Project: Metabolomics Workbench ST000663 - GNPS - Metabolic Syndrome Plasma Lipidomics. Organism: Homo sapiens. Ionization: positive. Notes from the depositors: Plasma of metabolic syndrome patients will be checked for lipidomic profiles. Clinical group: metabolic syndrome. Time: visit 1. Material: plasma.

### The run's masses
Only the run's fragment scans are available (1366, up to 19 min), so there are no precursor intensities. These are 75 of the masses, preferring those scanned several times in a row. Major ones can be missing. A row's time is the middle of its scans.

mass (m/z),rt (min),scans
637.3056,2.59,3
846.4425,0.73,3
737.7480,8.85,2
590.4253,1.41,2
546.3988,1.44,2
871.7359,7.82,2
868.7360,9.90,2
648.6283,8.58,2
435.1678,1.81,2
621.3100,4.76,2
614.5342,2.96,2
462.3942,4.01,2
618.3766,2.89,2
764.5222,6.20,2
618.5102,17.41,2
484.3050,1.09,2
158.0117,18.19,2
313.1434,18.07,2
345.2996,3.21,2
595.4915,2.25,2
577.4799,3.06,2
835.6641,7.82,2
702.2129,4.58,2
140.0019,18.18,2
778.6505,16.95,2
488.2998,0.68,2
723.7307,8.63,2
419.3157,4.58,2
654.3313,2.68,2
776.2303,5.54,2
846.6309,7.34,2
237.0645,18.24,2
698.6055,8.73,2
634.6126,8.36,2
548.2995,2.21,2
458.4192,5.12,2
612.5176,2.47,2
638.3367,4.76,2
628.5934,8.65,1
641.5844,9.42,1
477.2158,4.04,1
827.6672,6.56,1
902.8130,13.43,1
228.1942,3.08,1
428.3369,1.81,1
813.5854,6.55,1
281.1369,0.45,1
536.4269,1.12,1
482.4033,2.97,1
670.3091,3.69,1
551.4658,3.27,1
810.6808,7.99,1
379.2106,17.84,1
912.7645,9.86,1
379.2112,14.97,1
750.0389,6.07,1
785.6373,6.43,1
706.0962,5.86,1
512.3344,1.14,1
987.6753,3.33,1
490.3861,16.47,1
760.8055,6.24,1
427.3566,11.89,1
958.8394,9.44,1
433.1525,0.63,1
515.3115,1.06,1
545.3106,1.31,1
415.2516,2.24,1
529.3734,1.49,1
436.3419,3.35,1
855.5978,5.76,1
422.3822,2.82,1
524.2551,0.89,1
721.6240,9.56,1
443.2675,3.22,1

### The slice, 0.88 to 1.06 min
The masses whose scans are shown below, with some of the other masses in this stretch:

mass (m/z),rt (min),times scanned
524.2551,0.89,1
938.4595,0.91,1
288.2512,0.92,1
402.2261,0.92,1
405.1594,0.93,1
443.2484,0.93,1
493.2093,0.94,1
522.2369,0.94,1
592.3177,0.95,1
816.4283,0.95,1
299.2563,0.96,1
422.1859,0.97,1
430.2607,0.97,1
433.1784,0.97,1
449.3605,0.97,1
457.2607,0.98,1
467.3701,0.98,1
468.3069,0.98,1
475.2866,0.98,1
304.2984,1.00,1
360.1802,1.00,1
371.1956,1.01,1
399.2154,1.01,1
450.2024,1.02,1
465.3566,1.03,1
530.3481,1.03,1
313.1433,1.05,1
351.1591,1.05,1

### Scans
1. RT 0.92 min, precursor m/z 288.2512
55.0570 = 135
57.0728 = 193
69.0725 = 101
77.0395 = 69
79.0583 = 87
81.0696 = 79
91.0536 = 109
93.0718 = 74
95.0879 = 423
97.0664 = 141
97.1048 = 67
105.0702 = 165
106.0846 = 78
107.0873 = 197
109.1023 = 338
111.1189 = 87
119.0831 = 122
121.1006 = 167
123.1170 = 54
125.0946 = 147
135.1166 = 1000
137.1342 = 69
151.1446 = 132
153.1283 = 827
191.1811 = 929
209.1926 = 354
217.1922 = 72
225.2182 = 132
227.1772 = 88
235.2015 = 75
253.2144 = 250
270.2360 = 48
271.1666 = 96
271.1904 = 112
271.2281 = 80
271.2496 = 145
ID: Losses from the precursor: H2O + NH3 to 253.2144. Low-mass fragments fit 81.0696 C6H9+, 77.0395 C6H5+.

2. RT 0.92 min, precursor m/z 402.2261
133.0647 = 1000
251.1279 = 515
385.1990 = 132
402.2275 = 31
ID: Ion formula probably C23H32NO5+. Confidence 0.67.
Annotated peaks:
133.0647 C9H9O+
251.1279 C14H19O4+
385.1990 C23H29O5+ (NH3 lost)
402.2275 precursor

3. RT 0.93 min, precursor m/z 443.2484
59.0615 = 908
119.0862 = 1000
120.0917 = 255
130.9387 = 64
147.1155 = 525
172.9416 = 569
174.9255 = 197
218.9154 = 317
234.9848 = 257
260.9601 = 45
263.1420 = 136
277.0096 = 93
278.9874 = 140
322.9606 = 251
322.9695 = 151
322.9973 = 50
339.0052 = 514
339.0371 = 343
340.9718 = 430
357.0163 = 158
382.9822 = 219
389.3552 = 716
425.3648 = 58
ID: Low-mass fragments fit 119.0862 C9H11+, 59.0615 C2H7N2+.

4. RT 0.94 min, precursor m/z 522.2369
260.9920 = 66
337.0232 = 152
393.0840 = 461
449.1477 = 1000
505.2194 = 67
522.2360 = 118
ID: Ranked ion formulas (unconfirmed): C23H40NO10S+ 0.23.

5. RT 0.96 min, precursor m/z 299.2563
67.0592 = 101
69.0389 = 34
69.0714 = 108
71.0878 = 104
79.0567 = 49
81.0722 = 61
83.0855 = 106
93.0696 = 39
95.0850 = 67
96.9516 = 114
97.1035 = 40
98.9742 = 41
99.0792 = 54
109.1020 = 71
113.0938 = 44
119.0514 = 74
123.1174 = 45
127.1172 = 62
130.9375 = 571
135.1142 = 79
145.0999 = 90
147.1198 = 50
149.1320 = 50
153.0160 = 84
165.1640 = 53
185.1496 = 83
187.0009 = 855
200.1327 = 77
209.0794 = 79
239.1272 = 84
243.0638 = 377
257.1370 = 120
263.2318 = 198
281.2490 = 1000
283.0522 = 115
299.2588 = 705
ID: Ion C18H35O3+, likely [M+H]+ of C18H34O3; structure open.

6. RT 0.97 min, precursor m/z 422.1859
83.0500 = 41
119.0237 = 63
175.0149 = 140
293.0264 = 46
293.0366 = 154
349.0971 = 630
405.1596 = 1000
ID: Losses from the precursor: NH3 to 405.1596. Ranked ion formulas (unconfirmed): C22H29N3NaO2S+ 0.11.

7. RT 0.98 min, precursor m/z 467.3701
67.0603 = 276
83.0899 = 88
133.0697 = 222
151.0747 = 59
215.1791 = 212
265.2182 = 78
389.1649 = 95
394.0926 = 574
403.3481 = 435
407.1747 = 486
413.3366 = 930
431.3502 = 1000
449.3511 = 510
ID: Ion formula probably C28H51O5+. A better scan would help confirm this.

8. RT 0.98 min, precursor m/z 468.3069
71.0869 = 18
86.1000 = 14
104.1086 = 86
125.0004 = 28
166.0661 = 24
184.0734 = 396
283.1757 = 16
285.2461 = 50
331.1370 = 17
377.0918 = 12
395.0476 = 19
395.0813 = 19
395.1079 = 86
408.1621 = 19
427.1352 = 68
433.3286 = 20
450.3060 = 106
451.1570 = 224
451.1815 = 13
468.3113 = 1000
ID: Ion formula C22H47NO7P+; adduct and structure open.

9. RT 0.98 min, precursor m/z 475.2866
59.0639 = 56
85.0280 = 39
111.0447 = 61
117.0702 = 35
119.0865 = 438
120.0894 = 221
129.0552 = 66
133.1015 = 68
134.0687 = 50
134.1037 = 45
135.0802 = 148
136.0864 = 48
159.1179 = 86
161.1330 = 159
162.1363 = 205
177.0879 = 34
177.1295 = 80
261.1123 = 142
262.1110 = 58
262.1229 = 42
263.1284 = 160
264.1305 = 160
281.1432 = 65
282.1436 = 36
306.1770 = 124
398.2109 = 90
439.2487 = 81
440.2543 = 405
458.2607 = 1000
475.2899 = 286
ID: Losses from the precursor: NH3 to 458.2607. Low-mass fragments fit 161.1330 C12H17+, 159.1179 C12H15+, 133.1015 C10H13+, 129.0552 C6H9O3+, 119.0865 C9H11+, 111.0447 C6H7O2+.

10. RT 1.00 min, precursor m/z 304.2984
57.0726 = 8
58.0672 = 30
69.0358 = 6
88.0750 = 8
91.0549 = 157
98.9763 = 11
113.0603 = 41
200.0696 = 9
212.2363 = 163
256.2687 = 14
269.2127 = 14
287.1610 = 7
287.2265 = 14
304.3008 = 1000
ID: [M]+ of C21H38N: Benzododecinium, CCCCCCCCCCCC[N+](C)(C)Cc1ccccc1, or an isomer much like it. Confidence 0.90. Likely class: Benzene and substituted derivatives. A better scan would help confirm this.
Annotated peaks:
91.0549 C7H7+
212.2363 C14H30N+ (C7H8 lost)
304.3008 precursor

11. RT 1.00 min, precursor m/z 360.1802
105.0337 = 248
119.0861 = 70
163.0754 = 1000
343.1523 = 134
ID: Tentatively Di(propylene glycol) dibenzoate, CC(COCC(C)OC(=O)c1ccccc1)OC(=O)c1ccccc1 or a related isomer (C20H22O5, [M+NH4]+). Confidence 0.58.
Structure candidates for C20H22O5 [M+NH4]+, most likely first:
Di(propylene glycol) dibenzoate, CC(COCC(C)OC(=O)c1ccccc1)OC(=O)c1ccccc1: 40%
3-(3-benzoyloxypropoxy)propyl benzoate, O=C(OCCCOCCCOC(=O)c1ccccc1)c1ccccc1: 8%
2-(2-benzoyloxypropoxy)propyl benzoate, CC(COC(=O)c1ccccc1)OCC(C)OC(=O)c1ccccc1: 4%
2-(1-benzoyloxypropan-2-yloxy)propyl benzoate, CC(COC(=O)c1ccccc1)OC(C)COC(=O)c1ccccc1: 3%
other: 45%
Annotated peaks:
105.0337 C7H5O+
119.0861 C9H11+
163.0754 C10H11O2+
343.1523 C20H23O5+ (NH3 lost)

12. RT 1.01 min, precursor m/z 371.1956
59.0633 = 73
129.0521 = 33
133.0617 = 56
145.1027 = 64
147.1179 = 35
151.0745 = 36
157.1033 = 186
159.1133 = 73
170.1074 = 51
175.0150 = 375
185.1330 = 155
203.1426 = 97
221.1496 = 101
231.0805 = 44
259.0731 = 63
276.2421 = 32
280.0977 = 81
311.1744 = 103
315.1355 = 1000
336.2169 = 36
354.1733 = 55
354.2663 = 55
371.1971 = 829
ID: Ion formula probably C21H27N2O4+. This ion alone may not settle the call. Confidence 0.58.
Annotated peaks:
133.0617 C4H9N2O3+
159.1133 C7H15N2O2+
185.1330 C14H17+
203.1426 C14H19O+
221.1496 C9H21N2O4+
259.0731 C13H11N2O4+
311.1744 C19H23N2O2+ (C2H4O2 lost)
315.1355 C17H19N2O4+ (C4H8 lost)
371.1971 precursor

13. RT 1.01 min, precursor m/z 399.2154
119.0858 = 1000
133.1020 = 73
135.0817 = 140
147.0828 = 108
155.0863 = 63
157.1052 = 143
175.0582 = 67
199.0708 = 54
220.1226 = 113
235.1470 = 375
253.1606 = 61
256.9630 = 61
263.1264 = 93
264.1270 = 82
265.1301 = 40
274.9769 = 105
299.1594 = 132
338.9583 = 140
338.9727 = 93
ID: Low-mass fragments fit 155.0863 C12H11+, 133.1020 C10H13+, 119.0858 C9H11+.

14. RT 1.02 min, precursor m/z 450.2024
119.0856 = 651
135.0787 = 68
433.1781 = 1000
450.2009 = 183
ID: Losses from the precursor: NH3 to 433.1781. Low-mass fragments fit 119.0856 C9H11+. Ranked ion formulas (unconfirmed): C25H28N3O5+ 0.45; C22H32N3O5S+ 0.19; C20H33N3NaO5S+ 0.15.

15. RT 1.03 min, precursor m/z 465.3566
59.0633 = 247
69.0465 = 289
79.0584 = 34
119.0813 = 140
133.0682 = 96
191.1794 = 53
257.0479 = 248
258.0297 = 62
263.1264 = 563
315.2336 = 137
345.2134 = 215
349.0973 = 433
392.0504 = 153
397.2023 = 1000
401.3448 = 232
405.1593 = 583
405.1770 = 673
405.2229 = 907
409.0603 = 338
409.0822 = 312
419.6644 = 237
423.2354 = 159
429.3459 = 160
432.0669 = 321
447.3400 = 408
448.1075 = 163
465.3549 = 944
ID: Ion formula probably C28H49O5+. A better scan would help confirm this. Some main peaks are unassigned, so the spectrum may be mixed.

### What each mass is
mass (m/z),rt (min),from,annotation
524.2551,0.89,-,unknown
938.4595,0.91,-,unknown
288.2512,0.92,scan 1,unknown
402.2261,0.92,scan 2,tentatively C23H32NO5+
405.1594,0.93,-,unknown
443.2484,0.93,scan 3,unknown
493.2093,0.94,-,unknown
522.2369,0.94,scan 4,unknown
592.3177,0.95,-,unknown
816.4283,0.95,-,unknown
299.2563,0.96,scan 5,probably C18H34O3 [M+H]+
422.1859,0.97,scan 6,unknown
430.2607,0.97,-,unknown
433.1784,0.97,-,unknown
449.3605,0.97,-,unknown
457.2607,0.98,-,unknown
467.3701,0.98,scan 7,tentatively C28H51O5+
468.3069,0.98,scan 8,probably C22H47NO7P+
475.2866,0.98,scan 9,unknown
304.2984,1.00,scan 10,"likely Benzododecinium or an isomer, C21H38N [M]+, usually a lab contaminant"
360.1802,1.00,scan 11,"tentatively Di(propylene glycol) dibenzoate or an isomer, C20H22O5 [M+NH4]+, usually a lab contaminant"
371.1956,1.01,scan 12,tentatively C21H27N2O4+
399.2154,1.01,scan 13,unknown
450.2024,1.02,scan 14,unknown
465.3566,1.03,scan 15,tentatively C28H49O5+ (the spectrum may be mixed)
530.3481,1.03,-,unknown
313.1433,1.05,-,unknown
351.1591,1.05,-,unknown